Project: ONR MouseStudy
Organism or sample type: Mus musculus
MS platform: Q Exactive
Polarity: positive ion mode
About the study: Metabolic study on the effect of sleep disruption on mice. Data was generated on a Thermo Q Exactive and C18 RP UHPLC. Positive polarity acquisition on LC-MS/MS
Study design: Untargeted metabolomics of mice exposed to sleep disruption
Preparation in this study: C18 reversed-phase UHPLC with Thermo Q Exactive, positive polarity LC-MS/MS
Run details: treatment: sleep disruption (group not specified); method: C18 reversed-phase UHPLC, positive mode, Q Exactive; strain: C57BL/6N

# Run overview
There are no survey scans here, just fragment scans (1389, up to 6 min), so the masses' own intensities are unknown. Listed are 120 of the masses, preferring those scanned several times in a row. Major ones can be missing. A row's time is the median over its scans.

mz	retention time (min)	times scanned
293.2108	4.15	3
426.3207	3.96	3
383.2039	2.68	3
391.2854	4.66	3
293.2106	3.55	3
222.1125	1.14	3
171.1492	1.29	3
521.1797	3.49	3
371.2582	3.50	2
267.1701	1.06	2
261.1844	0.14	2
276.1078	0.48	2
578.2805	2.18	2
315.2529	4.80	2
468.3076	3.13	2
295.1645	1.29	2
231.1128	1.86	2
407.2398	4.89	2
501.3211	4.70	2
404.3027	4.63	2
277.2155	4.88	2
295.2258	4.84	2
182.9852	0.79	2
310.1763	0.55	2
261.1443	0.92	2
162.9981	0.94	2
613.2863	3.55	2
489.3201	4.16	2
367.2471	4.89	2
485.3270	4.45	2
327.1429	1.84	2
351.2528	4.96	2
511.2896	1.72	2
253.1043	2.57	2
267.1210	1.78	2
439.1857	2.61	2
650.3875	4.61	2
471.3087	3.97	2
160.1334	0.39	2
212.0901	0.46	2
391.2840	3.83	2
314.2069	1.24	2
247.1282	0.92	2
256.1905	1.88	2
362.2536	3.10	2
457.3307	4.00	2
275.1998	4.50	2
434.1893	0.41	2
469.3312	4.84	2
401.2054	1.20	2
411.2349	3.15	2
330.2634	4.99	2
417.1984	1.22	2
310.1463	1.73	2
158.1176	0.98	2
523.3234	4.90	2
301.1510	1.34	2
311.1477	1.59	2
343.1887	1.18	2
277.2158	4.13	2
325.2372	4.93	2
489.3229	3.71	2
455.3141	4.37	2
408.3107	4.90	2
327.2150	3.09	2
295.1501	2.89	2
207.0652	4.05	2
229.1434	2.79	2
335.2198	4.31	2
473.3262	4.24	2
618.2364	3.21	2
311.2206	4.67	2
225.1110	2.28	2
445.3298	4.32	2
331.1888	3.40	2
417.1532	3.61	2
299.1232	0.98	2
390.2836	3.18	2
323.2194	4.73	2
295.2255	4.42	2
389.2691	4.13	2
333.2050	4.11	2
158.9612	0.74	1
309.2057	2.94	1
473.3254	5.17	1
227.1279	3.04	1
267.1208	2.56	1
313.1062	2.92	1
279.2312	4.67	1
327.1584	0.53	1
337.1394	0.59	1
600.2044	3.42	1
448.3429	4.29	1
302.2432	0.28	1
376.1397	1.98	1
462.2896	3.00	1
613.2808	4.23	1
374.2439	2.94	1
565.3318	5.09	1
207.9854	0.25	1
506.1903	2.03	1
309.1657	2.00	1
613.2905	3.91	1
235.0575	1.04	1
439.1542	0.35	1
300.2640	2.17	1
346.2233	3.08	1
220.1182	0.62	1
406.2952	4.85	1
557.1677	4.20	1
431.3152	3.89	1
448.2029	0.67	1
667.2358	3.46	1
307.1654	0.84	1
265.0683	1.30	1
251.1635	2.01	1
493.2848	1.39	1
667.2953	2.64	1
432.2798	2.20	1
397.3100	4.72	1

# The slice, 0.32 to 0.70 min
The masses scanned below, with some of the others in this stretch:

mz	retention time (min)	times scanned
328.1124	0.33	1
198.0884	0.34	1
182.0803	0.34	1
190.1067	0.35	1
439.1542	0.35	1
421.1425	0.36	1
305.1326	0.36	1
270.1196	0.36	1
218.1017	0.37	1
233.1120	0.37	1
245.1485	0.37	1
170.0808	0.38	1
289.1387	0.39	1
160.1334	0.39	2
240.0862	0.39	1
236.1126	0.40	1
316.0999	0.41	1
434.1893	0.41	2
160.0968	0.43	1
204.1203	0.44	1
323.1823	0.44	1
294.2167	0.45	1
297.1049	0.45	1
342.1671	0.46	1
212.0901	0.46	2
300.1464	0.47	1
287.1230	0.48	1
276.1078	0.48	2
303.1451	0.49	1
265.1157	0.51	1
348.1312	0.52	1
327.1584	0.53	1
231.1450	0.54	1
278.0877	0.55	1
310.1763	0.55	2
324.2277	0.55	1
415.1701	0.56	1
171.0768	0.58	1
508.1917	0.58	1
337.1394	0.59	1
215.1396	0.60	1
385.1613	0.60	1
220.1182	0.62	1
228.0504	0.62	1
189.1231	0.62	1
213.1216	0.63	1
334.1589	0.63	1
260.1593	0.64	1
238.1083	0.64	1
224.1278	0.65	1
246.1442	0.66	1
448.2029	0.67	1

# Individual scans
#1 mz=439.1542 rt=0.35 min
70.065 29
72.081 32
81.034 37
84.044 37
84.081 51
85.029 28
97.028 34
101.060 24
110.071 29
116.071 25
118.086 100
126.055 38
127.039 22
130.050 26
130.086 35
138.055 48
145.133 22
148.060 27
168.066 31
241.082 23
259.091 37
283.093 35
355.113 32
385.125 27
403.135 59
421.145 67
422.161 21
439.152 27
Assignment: Losses from the precursor: H2O to 421.145, 2 H2O to 403.135, C6H12O6 to 259.091. Tentative composition C16H27N2O12+. Estimated probability 0.50.

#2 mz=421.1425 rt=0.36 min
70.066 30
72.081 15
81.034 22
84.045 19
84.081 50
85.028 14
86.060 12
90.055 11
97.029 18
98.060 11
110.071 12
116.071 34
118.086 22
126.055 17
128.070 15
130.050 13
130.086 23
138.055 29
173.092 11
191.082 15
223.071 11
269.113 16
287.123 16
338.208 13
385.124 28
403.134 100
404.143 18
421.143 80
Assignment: Losses from the precursor: 2 H2O to 385.124. Fragments with one fitting formula: 118.086 C5H12NO2+, 116.071 C5H10NO2+, 84.081 C5H10N+, 84.045 C4H6NO+, 70.066 C4H8N+. Commonly read as 84.081 (lysine or pipecolate immonium), 84.045 (glutamate or glutamine fragment), 70.066 (proline immonium), though other structures fit. Ranked ion formulas (unconfirmed): C14H26N2NaO11+ 0.41; C16H25N2O11+ 0.41; C20H25N2O6S+ 0.15. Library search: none.

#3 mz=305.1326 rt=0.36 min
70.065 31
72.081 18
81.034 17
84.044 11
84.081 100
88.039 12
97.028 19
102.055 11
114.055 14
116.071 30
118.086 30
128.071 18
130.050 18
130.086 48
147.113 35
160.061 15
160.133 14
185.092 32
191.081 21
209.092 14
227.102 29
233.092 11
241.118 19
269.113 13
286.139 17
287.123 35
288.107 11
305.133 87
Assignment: Losses from the precursor: NH3 to 288.107, H2O to 287.123, 2 H2O to 269.113, CH2O2 + H2O to 241.118. Tentative composition C12H21N2O7+. Estimated probability 0.67.

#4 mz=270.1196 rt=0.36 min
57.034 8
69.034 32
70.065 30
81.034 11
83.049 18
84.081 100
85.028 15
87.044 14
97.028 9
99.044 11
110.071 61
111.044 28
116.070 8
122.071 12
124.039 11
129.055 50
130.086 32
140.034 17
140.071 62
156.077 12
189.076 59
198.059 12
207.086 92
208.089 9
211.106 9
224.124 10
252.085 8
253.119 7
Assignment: Fragments with one fitting formula: 87.044 C4H7O2+, 85.028 C4H5O2+, 84.081 C5H10N+, 70.065 C4H8N+, 69.034 C4H5O+. Commonly read as 84.081 (lysine or pipecolate immonium), 70.065 (proline immonium), though other structures fit. No confident formula. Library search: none.

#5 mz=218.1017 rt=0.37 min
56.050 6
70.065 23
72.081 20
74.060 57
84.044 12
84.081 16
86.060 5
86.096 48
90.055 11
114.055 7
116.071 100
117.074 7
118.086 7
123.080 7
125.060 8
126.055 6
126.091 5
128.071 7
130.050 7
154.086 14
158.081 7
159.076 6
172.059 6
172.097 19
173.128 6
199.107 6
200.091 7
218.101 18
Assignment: Fragment formulas: 116.071 C5H10NO2+, 74.060 C3H8NO+. Level 3: related to the [M+H]+ ion of H-thr-pro-oh, CC(O)C(N)C(=O)N1CCCC1C(=O)O, with +O -HN (+0.9840 Da). Ion C9H16NO5+, neutral C9H15NO5. Treat the relationship as a lead only.

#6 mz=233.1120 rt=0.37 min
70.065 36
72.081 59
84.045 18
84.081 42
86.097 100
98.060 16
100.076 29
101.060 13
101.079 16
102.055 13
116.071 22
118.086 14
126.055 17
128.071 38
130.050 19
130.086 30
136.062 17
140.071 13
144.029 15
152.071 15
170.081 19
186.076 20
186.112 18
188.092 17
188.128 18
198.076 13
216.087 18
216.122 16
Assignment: Losses from the precursor: H2O + NH3 to 198.076. Ion C9H17N2O5+, likely [M+H]+ of C9H16N2O5; structure open. Estimated probability 0.74.

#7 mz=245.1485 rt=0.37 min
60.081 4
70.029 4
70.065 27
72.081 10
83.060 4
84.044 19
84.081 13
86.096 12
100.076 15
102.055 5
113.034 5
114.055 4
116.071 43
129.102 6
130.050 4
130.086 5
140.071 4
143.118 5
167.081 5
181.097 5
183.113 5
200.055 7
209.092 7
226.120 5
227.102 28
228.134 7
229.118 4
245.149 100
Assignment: Ion C11H21N2O4+, likely [M+H]+ of C11H20N2O4; structure open. Estimated probability 0.73. Likely class: Carboxylic acids and derivatives.

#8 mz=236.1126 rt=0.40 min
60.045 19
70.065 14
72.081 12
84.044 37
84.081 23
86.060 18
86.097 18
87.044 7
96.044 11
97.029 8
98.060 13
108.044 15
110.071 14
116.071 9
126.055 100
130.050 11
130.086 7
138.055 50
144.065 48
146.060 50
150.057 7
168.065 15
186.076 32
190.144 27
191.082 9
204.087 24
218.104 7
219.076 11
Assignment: Losses from the precursor: CH4O to 204.087. [M+H]+ of C9H17NO6; probably Methyl 2-acetamido-2-deoxy-glucopyranoside, COC1OC(CO)C(O)C(O)C1NC(C)=O or a near isomer. Estimated probability 0.79.
Structure candidates for C9H17NO6 [M+H]+, most likely first: Methyl 2-acetamido-2-deoxy-glucopyranoside, COC1OC(CO)C(O)C(O)C1NC(C)=O 28%; COC1OC(CO)C(O)C(NC(C)=O)C1O 4%; COC1OC(C(O)CO)C(O)C1NC(C)=O 3%; none of these 65%

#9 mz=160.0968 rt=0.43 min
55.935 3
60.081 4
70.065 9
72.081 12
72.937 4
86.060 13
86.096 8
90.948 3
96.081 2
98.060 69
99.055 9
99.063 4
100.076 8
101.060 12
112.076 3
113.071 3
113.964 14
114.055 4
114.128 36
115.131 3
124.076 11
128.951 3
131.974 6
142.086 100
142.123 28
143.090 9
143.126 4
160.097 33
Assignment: Peaks explained: 142.086 C7H12NO2+, 98.060 C5H8NO+, 86.060 C4H8NO+. Ion C7H14NO3+, likely [M+H]+ of C7H13NO3; structure open. Estimated probability 0.98. Likely class: Pyrrolidines.
Structure candidates for C7H13NO3 [M+H]+, most likely first: 1-(2,3-dihydroxypropyl)pyrrolidin-2-one, O=C1CCCN1CC(O)CO (in silico) 19%; none of these 81%

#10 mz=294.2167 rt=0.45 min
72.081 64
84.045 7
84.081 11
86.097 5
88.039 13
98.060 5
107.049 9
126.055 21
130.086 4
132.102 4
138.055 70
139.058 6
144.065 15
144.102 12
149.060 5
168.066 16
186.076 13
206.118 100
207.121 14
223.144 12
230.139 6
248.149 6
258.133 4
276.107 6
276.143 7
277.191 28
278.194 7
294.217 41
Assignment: Ion C16H28N3O2+, likely [M+H]+ of C16H27N3O2; structure open. Estimated probability 0.94.
Structure candidates for C16H27N3O2 [M+H]+, most likely first: NCCCCNCCCNC(=O)CCc1ccc(O)cc1 (in silico) 17%; NCCCNCCCCNC(=O)CCc1ccc(O)cc1 (in silico) 5%; none of these 78%

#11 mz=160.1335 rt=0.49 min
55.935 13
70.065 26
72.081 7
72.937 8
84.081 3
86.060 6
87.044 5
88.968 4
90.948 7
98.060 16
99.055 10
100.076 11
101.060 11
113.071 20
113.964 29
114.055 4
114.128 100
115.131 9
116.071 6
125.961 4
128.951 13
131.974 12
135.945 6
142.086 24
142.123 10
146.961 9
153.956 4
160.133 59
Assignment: Peaks explained: 142.123 C8H16NO+, 114.128 C7H16N+, 101.060 C5H9O2+, 100.076 C5H10NO+, 98.060 C5H8NO+, 70.065 C4H8N+. Composition C8H18NO2+; not identified further. Estimated probability 1.00. Likely class: Carboxylic acids and derivatives.

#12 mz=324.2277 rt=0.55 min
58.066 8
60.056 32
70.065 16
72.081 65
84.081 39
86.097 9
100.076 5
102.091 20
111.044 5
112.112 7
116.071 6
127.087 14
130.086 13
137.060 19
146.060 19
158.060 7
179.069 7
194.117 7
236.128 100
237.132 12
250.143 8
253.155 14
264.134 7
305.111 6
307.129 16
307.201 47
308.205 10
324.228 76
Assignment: Assigned ions: 307.201 C17H27N2O3+, 236.128 C13H18NO3+, 72.081 C4H10N+. Ion C17H30N3O3+, likely [M+H]+ of C17H29N3O3; structure open. Estimated probability 0.93.
Structure candidates for C17H29N3O3 [M+H]+, most likely first: COc1cc(CCC(=O)NCCCCNCCCN)ccc1O (in silico) 8%; COc1cc(CCC(=O)NCCCNCCCCN)ccc1O (in silico) 6%; COc1ccc(CCC(=O)NCCCNCCCCN)cc1O (in silico) 3%; none of these 83%

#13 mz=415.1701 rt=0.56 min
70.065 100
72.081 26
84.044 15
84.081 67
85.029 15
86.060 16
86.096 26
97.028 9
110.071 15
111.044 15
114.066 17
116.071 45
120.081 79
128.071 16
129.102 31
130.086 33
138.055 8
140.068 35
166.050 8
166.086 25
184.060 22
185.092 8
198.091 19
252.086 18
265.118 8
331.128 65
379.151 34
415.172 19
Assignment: Losses from the precursor: 2 H2O to 379.151. Fragments with one fitting formula: 120.081 C8H10N+, 116.071 C5H10NO2+, 84.081 C5H10N+, 72.081 C4H10N+, 70.065 C4H8N+. Commonly read as 120.081 (phenylalanine immonium), 84.081 (lysine or pipecolate immonium), 70.065 (proline immonium), though other structures fit. No confident formula. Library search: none.

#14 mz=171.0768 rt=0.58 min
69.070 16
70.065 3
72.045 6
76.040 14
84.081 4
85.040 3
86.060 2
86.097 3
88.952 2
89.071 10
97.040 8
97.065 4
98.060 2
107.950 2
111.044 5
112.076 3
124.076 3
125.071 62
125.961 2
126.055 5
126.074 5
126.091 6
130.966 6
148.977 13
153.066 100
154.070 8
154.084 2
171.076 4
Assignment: Ion C7H11N2O3+, likely [M+H]+ of C7H10N2O3; structure open. Estimated probability 0.90.
Structure candidates for C7H10N2O3 [M+H]+, most likely first: 4-(2-oxo-1H-imidazol-3-yl)butanoic acid, O=C(O)CCCn1cc[nH]c1=O 22%; none of these 78%

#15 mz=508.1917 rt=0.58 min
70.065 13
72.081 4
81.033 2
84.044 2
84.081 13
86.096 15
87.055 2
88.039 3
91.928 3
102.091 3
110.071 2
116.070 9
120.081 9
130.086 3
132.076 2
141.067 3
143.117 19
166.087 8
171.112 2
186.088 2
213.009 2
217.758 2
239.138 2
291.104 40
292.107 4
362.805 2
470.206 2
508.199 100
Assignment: Fragments with one fitting formula: 120.081 C8H10N+, 116.070 C5H10NO2+, 86.096 C5H12N+, 84.081 C5H10N+, 70.065 C4H8N+. Commonly read as 120.081 (phenylalanine immonium), 86.096 (leucine or isoleucine immonium), 84.081 (lysine or pipecolate immonium), though other structures fit. No confident formula. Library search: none.

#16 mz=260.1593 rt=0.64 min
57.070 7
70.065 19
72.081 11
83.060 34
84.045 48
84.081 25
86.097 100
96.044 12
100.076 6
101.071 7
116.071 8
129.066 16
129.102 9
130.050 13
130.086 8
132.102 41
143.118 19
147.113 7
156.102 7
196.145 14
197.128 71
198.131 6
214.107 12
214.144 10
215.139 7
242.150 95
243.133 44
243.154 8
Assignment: Ion C11H22N3O4+, likely [M+H]+ of C11H21N3O4; structure open. Estimated probability 0.96.
Structure candidates for C11H21N3O4 [M+H]+, most likely first: Gln-Ile, CCC(C)C(NC(=O)C(N)CCC(N)=O)C(=O)O 10%; Gln-Leu, CC(C)CC(NC(=O)C(N)CCC(N)=O)C(=O)O 6%; none of these 84%

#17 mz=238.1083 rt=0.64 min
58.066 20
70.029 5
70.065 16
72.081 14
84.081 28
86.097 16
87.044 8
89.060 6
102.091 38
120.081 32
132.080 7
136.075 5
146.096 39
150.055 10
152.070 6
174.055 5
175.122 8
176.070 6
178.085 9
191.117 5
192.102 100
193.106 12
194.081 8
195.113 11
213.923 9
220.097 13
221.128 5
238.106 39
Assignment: Ion C12H16NO4+, likely [M+H]+ of C12H15NO4; structure open. Estimated probability 0.96. Likely class: Carboxylic acids and derivatives.

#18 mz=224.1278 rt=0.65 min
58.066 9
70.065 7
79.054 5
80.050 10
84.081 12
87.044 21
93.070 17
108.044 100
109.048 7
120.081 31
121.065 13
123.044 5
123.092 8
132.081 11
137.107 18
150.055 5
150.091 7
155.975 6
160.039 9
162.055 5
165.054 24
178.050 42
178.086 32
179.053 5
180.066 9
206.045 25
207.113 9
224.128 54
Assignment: Composition C12H18NO3+; not identified further. Estimated probability 1.00.

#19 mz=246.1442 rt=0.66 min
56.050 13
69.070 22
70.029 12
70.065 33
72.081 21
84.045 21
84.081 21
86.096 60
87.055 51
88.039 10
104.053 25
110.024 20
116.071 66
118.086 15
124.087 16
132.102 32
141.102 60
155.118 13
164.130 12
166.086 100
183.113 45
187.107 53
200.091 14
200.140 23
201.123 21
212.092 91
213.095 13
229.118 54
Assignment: Assigned product ions: 166.086 C9H12NO2+, 116.071 C5H10NO2+. Composition C10H20N3O4+; not identified further. Estimated probability 1.00. Likely class: Carboxylic acids and derivatives.

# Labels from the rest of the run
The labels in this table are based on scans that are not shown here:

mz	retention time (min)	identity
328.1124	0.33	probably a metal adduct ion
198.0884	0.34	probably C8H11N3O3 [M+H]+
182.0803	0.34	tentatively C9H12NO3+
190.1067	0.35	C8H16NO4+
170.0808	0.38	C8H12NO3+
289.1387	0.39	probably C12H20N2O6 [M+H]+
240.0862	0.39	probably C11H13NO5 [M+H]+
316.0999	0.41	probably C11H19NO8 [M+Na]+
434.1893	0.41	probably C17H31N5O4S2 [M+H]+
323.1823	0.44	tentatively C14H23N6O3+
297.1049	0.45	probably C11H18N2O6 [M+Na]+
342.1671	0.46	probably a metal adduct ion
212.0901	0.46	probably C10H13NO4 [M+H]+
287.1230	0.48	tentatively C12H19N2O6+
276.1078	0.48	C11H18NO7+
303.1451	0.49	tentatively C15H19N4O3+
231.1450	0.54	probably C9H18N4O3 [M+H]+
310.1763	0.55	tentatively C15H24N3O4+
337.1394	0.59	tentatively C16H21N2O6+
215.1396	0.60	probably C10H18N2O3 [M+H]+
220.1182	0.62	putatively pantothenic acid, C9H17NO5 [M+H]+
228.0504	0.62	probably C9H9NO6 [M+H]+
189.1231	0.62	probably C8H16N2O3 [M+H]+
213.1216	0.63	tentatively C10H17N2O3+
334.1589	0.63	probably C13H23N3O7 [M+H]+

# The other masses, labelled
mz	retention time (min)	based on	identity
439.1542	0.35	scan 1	tentatively C16H27N2O12+
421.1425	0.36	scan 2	unassigned
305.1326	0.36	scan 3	tentatively C12H21N2O7+
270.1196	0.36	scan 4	unassigned
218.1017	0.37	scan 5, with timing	probably [M+H-H2O]+ of the molecule that gives 236.1126 (likely Methyl 2-acetamido-2-deoxy-glucopyranoside or an isomer)
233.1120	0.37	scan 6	probably C9H16N2O5 [M+H]+
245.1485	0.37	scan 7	probably C11H20N2O4 [M+H]+
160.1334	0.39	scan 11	C8H18NO2+
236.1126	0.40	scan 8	likely Methyl 2-acetamido-2-deoxy-glucopyranoside or an isomer, C9H17NO6 [M+H]+
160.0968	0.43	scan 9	probably C7H13NO3 [M+H]+
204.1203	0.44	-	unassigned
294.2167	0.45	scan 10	probably C16H27N3O2 [M+H]+
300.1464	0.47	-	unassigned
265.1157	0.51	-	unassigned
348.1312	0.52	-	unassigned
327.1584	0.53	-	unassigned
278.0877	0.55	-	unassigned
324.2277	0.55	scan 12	probably C17H29N3O3 [M+H]+
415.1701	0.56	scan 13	unassigned
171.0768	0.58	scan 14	probably C7H10N2O3 [M+H]+
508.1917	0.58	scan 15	unassigned
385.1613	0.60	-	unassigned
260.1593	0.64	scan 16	probably C11H21N3O4 [M+H]+
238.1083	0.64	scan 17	probably C12H15NO4 [M+H]+
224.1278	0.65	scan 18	C12H18NO3+
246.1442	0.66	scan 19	C10H20N3O4+
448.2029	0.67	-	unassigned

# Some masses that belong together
- At 0.40 min, 2 masses probably come from one molecule, likely Methyl 2-acetamido-2-deoxy-glucopyranoside or an isomer (C9H17NO6): 236.1126 [M+H]+ and 218.1017 [M+H-H2O]+.